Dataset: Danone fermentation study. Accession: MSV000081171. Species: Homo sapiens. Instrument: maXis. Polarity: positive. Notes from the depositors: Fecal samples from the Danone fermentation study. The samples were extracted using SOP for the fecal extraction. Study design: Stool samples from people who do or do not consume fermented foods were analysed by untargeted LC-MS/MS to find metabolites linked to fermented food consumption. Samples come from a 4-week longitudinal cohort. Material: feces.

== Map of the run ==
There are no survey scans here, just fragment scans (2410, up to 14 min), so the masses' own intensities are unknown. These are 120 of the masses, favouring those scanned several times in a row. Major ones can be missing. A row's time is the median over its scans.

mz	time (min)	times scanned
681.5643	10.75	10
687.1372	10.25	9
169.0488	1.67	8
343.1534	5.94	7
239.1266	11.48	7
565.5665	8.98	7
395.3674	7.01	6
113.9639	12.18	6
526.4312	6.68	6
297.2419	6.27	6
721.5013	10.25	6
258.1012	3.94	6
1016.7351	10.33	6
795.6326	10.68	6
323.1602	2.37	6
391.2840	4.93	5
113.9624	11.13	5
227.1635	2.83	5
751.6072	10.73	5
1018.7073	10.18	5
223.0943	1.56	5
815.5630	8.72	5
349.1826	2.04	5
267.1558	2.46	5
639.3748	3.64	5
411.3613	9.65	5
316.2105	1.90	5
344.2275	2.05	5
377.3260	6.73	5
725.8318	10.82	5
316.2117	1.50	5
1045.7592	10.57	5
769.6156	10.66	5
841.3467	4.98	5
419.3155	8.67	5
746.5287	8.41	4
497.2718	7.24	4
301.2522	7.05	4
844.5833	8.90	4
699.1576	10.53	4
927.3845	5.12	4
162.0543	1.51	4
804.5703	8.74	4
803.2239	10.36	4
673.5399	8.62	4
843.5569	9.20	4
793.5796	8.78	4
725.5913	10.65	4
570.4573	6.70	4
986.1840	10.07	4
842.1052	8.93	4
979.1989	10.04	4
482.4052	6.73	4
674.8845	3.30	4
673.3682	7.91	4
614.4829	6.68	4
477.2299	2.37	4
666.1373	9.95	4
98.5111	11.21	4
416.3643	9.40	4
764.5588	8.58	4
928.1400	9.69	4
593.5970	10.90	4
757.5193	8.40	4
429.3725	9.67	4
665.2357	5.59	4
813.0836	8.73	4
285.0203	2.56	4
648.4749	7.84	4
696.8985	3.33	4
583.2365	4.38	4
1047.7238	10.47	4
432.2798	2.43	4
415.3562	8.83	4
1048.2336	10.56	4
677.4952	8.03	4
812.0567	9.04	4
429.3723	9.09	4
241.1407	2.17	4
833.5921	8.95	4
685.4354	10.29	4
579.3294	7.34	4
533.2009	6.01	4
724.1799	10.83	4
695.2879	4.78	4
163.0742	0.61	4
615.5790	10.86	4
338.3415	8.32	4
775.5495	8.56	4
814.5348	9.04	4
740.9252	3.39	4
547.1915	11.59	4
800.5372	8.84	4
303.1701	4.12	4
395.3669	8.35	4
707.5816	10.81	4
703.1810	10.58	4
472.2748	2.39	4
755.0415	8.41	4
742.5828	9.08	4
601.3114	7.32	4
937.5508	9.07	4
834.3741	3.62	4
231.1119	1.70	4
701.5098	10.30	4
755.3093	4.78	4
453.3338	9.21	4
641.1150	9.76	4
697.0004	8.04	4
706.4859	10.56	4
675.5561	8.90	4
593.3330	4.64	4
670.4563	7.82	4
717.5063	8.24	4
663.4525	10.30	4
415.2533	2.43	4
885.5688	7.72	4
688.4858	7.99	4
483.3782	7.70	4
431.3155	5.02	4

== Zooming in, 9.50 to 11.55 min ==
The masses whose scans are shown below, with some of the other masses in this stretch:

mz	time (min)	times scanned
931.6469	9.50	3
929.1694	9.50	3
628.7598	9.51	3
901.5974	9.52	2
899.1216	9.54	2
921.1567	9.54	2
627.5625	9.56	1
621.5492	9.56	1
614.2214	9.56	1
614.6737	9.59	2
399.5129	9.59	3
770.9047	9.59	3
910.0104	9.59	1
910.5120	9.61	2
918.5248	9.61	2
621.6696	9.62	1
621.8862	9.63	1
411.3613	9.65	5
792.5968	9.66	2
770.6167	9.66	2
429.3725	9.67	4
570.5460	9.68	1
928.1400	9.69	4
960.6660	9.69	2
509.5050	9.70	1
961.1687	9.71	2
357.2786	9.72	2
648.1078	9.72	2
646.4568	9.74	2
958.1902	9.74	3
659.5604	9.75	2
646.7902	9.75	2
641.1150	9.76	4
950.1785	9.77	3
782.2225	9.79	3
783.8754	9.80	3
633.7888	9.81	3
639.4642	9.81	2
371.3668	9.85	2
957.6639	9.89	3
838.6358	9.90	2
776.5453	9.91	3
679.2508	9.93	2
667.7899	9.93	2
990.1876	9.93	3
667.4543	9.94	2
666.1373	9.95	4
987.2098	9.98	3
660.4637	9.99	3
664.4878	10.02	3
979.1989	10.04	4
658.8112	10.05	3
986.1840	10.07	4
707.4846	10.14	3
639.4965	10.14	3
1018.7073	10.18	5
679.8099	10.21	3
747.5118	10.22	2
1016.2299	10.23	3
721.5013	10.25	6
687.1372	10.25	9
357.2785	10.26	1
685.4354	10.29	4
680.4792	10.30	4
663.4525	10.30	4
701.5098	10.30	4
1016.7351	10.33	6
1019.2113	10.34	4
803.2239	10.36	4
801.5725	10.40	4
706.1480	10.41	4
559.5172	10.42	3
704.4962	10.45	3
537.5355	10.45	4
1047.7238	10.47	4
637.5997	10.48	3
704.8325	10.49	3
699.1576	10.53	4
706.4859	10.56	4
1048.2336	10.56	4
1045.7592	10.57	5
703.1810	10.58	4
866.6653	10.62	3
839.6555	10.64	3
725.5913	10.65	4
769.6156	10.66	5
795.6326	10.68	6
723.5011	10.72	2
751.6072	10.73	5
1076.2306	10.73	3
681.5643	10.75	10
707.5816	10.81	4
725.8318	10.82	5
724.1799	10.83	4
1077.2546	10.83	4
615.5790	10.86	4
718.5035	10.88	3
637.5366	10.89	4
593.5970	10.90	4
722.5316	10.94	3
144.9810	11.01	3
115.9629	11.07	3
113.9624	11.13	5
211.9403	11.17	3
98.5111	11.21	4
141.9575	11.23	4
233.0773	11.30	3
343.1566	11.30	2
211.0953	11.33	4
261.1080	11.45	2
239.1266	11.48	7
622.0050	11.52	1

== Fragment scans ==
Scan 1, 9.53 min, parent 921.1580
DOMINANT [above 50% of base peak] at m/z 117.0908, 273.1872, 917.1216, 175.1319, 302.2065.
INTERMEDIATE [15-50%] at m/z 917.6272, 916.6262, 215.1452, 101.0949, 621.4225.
Low-mass fragments fit 117.0908 C6H13O2+.

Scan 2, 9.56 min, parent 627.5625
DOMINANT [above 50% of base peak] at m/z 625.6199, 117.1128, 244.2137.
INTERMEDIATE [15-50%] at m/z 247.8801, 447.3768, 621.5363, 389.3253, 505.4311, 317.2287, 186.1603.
Low-mass fragments fit 117.1128 C4H13N4+.

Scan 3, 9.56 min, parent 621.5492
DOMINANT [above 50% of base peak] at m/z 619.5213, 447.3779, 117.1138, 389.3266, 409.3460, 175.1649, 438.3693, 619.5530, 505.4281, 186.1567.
Low-mass fragments fit 117.1138 C4H13N4+.

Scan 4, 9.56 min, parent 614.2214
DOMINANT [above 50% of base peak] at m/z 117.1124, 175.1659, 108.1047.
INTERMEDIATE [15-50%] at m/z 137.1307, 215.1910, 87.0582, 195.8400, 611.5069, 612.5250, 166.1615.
Not annotated.

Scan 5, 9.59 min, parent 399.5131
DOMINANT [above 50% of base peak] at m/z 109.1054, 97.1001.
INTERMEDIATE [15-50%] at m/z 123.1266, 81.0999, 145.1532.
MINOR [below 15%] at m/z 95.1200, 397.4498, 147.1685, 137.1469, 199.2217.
Not annotated.

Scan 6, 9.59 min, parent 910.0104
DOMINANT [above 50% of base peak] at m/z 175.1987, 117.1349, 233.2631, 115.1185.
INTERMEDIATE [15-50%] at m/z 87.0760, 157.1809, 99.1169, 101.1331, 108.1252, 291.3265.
Low-mass fragments fit 101.1331 C7H17+, 99.1169 C7H15+.

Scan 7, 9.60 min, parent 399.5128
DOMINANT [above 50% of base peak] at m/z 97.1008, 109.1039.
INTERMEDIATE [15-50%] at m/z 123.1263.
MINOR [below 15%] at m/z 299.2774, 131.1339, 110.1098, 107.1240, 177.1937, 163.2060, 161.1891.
Low-mass fragments fit 97.1008 C7H13+.

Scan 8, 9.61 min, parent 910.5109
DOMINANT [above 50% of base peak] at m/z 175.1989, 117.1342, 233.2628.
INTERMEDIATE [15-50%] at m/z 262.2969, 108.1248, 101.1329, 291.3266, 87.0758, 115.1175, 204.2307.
Low-mass fragments fit 101.1329 C7H17+.

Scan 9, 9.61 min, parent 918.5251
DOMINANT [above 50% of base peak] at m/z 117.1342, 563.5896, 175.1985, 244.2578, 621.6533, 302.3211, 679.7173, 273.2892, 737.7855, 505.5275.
No confident match or formula.

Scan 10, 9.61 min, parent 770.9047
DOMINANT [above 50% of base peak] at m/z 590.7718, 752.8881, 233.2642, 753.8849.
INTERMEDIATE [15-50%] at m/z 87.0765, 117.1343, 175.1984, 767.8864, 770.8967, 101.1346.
Not annotated.

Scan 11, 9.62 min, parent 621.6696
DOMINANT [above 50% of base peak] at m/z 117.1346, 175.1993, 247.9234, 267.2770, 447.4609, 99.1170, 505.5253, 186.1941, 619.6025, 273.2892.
Low-mass fragments fit 99.1170 C7H15+.

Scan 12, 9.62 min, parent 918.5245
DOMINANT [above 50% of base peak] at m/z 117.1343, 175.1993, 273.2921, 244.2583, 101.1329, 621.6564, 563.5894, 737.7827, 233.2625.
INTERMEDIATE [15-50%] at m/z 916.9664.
Low-mass fragments fit 101.1329 C7H17+.

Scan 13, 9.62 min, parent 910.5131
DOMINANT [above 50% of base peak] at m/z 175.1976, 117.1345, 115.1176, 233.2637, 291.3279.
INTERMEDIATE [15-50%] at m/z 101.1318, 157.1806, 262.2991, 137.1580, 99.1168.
Low-mass fragments fit 101.1318 C7H17+, 99.1168 C7H15+.

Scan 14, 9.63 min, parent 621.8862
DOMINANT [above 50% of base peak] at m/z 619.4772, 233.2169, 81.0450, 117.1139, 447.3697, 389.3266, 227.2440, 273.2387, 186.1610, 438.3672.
Low-mass fragments fit 117.1139 C4H13N4+, 81.0450 C4H5N2+.

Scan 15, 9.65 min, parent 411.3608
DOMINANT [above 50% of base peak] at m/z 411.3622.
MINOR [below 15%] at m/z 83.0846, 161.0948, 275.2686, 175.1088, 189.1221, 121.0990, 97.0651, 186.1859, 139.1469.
Ion formula probably C29H47O+.

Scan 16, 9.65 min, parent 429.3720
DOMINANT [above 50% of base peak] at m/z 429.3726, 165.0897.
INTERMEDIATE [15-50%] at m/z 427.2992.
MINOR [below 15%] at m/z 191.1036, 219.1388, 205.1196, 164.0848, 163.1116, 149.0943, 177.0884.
Ion formula C29H49O2+; adduct and structure open.

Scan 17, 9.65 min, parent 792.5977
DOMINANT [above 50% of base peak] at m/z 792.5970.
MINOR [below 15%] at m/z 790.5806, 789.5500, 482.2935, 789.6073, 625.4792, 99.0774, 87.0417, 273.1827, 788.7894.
Ion formula C44H83NNaO9+; adduct and structure open. This ion alone may not settle the call.

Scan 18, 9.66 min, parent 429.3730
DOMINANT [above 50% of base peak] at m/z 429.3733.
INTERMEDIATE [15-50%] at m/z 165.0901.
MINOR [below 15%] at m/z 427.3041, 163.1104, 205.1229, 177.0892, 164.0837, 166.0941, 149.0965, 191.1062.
Ion formula C29H49O2+; adduct and structure open. A better scan would help confirm this. Confidence 0.97.
Peaks:
  m/z 149.0965 C10H13O+
  m/z 164.0837 C10H12O2+•
  m/z 165.0901 C10H13O2+
  m/z 191.1062 C12H15O2+
  m/z 205.1229 C13H17O2+
  m/z 429.3733 C29H49O2+ precursor

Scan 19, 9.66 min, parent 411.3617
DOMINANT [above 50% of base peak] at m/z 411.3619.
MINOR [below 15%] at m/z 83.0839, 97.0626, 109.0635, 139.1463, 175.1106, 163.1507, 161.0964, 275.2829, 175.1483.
Ion formula probably C29H47O+. A better scan would help confirm this.

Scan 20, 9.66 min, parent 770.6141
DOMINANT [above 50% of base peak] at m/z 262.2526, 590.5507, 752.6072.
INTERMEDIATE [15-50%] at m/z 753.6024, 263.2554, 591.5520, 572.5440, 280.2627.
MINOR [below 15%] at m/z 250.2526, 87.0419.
C44H84NO9+; most likely C44H83NO9 as [M+H]+. No structure assigned. A better scan would help confirm this. Confidence 0.82.
Peaks:
  m/z 250.2526 C17H32N+
  m/z 262.2526 C18H32N+
  m/z 280.2627 C18H34NO+
  m/z 590.5507 C38H72NO3+ (C6H12O6 lost)

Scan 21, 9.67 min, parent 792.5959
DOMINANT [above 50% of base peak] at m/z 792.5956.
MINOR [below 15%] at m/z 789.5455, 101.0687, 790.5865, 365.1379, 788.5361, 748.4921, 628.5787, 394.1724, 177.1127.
Appears at about the same time as scan 20, and the two masses fit one molecule, C44H83NO9, as [M+H]+ there and [M+Na]+ here. That would make the ion C44H83NNaO9+.

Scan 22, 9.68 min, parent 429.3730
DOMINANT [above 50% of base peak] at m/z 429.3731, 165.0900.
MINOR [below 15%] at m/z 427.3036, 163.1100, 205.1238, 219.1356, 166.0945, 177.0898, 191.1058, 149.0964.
C29H49O2+; most likely C29H48O2 as [M+H]+. No structure assigned. Confidence 0.71.
Peaks:
  m/z 149.0964 C10H13O+
  m/z 165.0900 C10H13O2+
  m/z 177.0898 C11H13O2+
  m/z 191.1058 C12H15O2+
  m/z 429.3731 C29H49O2+ precursor

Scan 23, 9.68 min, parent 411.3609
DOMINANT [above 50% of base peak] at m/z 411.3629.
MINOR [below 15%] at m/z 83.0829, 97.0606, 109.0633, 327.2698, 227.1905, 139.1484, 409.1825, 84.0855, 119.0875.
Ion formula probably C29H47O+. A better scan would help confirm this.

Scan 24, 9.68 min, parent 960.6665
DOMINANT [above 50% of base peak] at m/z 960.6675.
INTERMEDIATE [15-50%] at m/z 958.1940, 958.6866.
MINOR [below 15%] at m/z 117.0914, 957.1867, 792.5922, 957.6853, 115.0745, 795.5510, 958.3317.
Low-mass fragments fit 117.0914 C6H13O2+.

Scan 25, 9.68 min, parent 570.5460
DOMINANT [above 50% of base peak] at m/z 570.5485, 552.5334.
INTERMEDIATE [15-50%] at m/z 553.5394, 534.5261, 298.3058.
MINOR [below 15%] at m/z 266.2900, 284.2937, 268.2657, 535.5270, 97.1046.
Neutral losses: H2O to 552.5334, 2 H2O to 534.5261. Ranked ion formulas (unconfirmed): C35H72NO4+ 0.93. If right, neutral C35H71NO4, [M+H]+. Under C35H72NO4+: fragment formulas: 552.5334 C35H70NO3+, 534.5261 C35H68NO2+, 284.2937 C18H38NO+.

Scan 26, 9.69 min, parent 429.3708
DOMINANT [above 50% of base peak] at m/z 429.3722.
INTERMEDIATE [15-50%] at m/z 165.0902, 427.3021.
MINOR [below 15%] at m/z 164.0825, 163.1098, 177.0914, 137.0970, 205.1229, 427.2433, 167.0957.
Ion formula C29H49O2+; adduct and structure open. A better scan would help confirm this. Confidence 0.96.
Peaks:
  m/z 164.0825 C10H12O2+•
  m/z 165.0902 C10H13O2+
  m/z 177.0914 C11H13O2+
  m/z 205.1229 C13H17O2+
  m/z 429.3722 C29H49O2+ precursor

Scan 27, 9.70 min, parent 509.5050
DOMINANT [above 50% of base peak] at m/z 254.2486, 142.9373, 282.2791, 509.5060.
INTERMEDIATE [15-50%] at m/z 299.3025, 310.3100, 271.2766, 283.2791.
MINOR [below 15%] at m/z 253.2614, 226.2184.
Tentatively N-[2-(tetradecanoylamino)ethyl]hexadecanamide, CCCCCCCCCCCCCCCC(=O)NCCNC(=O)CCCCCCCCCCCCC or a related isomer (C32H64N2O2, [M+H]+). A better scan would help confirm this. Confidence 0.55.
Peaks:
  m/z 254.2486 C16H32NO+
  m/z 282.2791 C18H36NO+
  m/z 310.3100 C20H40NO+ (C12H25NO lost)
  m/z 509.5060 C32H65N2O2+ precursor

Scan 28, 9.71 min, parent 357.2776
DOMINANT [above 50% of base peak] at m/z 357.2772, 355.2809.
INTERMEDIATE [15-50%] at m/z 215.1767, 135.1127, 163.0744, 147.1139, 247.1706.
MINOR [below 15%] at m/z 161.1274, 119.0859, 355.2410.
Ion formula C24H37O2+; adduct and structure open.

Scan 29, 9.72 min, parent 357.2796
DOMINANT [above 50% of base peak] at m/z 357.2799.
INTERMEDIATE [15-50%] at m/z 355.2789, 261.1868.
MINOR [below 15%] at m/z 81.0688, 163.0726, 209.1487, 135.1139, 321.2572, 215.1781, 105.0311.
Ion formula C24H37O2+; adduct and structure open. A better scan would help confirm this.

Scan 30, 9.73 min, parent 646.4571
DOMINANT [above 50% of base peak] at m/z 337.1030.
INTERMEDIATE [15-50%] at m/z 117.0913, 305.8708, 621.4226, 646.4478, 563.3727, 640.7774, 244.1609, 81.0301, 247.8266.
Low-mass fragments fit 117.0913 C6H13O2+.

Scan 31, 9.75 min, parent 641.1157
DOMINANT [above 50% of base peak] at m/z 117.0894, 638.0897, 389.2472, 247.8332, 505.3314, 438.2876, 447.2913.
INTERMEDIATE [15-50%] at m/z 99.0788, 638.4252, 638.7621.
Ion formula probably C30H25O16+. A better scan would help confirm this. Much of the strong signal is not assigned to this ion.

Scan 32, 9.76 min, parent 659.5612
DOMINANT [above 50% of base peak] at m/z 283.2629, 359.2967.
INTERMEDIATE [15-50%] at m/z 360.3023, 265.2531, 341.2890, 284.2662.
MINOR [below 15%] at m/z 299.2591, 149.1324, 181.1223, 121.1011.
C42H75O5+; most likely C42H74O5 as [M+H]+. No structure assigned. Confidence 0.83.
Peaks:
  m/z 121.1011 C9H13+
  m/z 149.1324 C11H17+
  m/z 181.1223 C11H17O2+
  m/z 265.2531 C18H33O+
  m/z 283.2629 C18H35O2+
  m/z 299.2591 C18H35O3+
  m/z 360.3023 C24H40O2+•

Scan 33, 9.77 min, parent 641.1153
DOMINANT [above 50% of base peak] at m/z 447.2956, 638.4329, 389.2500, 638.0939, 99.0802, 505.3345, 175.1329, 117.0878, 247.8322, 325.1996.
Ion formula probably C30H25O16+. A better scan would help confirm this. Much of the strong signal is not assigned to this ion.

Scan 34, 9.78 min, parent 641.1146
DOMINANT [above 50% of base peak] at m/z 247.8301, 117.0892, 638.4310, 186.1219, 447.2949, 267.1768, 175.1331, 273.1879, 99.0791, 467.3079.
Ion formula probably C30H25O16+. A better scan would help confirm this. Much of the strong signal is not assigned to this ion.

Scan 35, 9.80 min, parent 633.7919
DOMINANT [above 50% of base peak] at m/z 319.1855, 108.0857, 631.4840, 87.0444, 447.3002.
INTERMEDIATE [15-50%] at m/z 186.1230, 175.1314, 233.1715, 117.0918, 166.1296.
Low-mass fragments fit 87.0444 C4H7O2+.

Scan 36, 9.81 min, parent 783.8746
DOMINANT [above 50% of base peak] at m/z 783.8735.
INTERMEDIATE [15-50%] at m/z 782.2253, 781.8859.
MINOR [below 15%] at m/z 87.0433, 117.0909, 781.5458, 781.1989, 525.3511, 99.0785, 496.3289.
Low-mass fragments fit 117.0909 C6H13O2+, 87.0433 C4H7O2+.

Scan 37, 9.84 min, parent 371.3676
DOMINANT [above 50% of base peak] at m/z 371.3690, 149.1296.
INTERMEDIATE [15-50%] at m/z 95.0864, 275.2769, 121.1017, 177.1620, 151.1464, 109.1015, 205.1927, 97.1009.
Ion formula probably C27H47+.

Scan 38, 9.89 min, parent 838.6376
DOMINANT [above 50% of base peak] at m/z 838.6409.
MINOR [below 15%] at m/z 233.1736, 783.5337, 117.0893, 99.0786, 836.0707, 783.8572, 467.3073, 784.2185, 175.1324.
Ion formula probably C46H89NNaO10+. This ion alone may not settle the call.

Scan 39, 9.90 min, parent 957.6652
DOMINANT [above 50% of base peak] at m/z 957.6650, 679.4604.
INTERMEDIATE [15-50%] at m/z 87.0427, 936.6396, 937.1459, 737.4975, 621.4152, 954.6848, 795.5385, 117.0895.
Unknown.

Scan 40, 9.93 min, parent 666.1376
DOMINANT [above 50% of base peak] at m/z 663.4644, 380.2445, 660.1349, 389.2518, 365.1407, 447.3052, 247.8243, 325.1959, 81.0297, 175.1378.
Reads as inorganic or metal-containing ion. A better scan would help confirm this. Confidence 0.68.

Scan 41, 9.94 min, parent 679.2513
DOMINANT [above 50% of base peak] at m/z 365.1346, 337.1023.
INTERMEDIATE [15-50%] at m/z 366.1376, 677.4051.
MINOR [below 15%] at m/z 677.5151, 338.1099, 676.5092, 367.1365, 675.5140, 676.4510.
Ranked ion formulas (unconfirmed): C38H40NaO10+ 0.11.

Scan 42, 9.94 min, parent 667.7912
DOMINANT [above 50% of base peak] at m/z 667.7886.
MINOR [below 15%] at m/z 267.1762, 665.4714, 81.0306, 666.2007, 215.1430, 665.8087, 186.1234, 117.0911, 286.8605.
Reads as inorganic or metal-containing ion. A better scan would help confirm this. Confidence 0.78.

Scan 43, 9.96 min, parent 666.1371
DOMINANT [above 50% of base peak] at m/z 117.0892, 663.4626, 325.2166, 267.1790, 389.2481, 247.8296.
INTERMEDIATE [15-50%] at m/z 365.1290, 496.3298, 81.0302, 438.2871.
Reads as inorganic or metal-containing ion. A better scan would help confirm this. Confidence 0.75.

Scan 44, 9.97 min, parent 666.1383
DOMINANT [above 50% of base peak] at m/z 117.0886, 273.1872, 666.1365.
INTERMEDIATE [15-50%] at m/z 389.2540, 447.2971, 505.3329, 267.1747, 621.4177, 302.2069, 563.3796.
Reads as inorganic or metal-containing ion. A better scan would help confirm this. Confidence 0.78.

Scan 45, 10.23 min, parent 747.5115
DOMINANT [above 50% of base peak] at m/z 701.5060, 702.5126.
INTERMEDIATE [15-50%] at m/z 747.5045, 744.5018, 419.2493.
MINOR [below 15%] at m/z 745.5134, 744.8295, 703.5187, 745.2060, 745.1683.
Neutral losses: CH2O2 to 701.5060. Ranked ion formulas (unconfirmed): C49H67N2O4+ 0.11.

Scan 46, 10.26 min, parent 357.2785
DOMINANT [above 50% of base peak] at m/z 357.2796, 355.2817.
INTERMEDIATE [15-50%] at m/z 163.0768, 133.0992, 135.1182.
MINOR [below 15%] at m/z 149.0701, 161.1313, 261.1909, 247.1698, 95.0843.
Ion formula C24H37O2+; adduct and structure open. A better scan would help confirm this.

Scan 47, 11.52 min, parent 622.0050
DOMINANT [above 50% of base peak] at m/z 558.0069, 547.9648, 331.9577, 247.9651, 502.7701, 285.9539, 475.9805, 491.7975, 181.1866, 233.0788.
Reads as inorganic or metal-containing ion. Confidence 0.65.

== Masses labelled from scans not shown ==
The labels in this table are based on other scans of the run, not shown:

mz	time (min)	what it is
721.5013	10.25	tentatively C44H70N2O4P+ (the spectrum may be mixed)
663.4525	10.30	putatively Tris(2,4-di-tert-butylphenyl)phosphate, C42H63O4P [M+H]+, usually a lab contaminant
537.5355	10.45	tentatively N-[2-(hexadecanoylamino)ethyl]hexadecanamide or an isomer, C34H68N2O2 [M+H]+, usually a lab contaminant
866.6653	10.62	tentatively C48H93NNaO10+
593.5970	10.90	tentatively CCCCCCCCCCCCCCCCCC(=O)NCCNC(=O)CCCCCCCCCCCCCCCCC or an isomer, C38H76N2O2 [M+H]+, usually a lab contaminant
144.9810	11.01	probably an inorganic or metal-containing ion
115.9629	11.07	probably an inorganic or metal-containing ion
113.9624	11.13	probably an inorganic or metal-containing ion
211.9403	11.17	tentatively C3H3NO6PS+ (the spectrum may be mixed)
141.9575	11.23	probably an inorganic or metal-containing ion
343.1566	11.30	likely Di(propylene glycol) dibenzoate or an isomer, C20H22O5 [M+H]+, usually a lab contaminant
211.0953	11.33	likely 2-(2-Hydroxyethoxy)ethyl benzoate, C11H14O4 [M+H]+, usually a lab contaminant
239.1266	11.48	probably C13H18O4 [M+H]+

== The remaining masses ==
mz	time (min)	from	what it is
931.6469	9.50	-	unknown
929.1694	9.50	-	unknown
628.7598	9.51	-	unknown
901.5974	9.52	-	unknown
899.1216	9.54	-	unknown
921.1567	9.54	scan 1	unknown
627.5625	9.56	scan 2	unknown
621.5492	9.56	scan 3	unknown
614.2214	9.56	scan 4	unknown
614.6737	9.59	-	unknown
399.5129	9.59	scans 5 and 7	unknown
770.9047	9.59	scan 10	unknown
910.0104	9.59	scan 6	unknown
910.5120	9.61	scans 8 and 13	unknown
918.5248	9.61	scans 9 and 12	unknown
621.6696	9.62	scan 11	unknown
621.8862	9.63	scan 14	unknown
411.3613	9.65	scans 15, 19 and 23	tentatively C29H47O+
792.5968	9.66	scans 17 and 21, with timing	probably [M+Na]+ of the molecule that gives 770.6167 (C44H83NO9)
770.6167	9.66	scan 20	probably C44H83NO9 [M+H]+
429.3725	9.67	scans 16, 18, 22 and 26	probably C29H48O2 [M+H]+
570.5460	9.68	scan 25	unknown
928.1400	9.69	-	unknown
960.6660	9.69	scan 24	unknown
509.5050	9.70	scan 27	tentatively N-[2-(tetradecanoylamino)ethyl]hexadecanamide or an isomer, C32H64N2O2 [M+H]+, usually a lab contaminant
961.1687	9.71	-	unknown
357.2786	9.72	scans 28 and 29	probably C24H37O2+
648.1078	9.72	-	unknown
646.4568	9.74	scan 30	unknown
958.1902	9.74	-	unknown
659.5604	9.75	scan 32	probably C42H74O5 [M+H]+
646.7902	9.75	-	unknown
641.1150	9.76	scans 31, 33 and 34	tentatively C30H25O16+ (the spectrum may be mixed)
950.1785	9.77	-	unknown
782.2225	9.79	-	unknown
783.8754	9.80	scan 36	unknown
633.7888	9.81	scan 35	unknown
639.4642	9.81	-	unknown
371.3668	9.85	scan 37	tentatively C27H47+
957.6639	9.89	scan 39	unknown
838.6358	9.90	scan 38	tentatively C46H89NNaO10+
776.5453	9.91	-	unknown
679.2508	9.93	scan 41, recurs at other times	unknown (perhaps background, or a peak's tail)
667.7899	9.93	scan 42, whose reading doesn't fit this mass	unknown
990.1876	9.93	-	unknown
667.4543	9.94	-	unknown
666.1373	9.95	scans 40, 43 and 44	probably an inorganic or metal-containing ion
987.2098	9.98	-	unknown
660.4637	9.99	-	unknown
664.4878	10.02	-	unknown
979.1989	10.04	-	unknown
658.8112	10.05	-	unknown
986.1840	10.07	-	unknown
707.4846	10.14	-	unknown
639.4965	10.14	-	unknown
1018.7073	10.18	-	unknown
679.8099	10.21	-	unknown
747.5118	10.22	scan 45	unknown
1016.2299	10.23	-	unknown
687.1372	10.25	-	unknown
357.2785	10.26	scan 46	probably C24H37O2+
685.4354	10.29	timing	probably [M+Na]+ of the molecule that gives 663.4525 (putatively Tris(2,4-di-tert-butylphenyl)phosphate), usually a lab contaminant
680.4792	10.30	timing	probably [M+NH4]+ of the molecule that gives 663.4525 (putatively Tris(2,4-di-tert-butylphenyl)phosphate), usually a lab contaminant
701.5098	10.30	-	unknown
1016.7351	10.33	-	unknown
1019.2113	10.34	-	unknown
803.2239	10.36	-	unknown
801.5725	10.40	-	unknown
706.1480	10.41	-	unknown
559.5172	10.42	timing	probably [M+Na]+ of the molecule that gives 537.5355 (tentatively N-[2-(hexadecanoylamino)ethyl]hexadecanamide or an isomer), usually a lab contaminant
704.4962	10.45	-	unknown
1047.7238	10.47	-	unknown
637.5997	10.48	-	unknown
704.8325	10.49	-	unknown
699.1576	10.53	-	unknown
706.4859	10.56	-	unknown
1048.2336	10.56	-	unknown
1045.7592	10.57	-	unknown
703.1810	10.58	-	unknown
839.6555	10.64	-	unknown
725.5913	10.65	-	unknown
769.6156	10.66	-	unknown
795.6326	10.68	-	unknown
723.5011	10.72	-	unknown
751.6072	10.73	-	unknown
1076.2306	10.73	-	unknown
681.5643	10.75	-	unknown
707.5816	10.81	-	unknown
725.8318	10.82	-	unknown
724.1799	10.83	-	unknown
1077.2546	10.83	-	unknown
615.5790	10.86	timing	probably [M+Na]+ of the molecule that gives 593.5970 (C38H76N2O2), usually a lab contaminant
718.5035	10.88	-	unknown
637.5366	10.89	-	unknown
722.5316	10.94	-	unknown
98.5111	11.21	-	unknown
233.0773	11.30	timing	probably [M+Na]+ of the molecule that gives 211.0953 (likely 2-(2-Hydroxyethoxy)ethyl benzoate), usually a lab contaminant
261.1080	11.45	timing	probably [M+Na]+ of the molecule that gives 239.1266 (C13H18O4)
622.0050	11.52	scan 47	probably an inorganic or metal-containing ion

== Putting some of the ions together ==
- At 9.66 min, 2 masses probably come from one molecule, C44H83NO9: 770.6167 [M+H]+ and 792.5968 [M+Na]+.
- At 10.30 min, 3 masses probably come from one molecule, putatively Tris(2,4-di-tert-butylphenyl)phosphate (C42H63O4P), usually a lab contaminant: 663.4525 [M+H]+, 685.4354 [M+Na]+ and 680.4792 [M+NH4]+.
- At 10.45 min, 2 masses probably come from one molecule, tentatively N-[2-(hexadecanoylamino)ethyl]hexadecanamide or an isomer (C34H68N2O2), usually a lab contaminant: 537.5355 [M+H]+ and 559.5172 [M+Na]+.
- At 10.90 min, 2 masses probably come from one molecule, tentatively CCCCCCCCCCCCCCCCCC(=O)NCCNC(=O)CCCCCCCCCCCCCCCCC or an isomer (C38H76N2O2), usually a lab contaminant: 593.5970 [M+H]+ and 615.5790 [M+Na]+.
- At 11.33 min, 2 masses probably come from one molecule, likely 2-(2-Hydroxyethoxy)ethyl benzoate (C11H14O4), usually a lab contaminant: 211.0953 [M+H]+ and 233.0773 [M+Na]+.
- At 11.48 min, 2 masses probably come from one molecule, C13H18O4: 239.1266 [M+H]+ and 261.1080 [M+Na]+.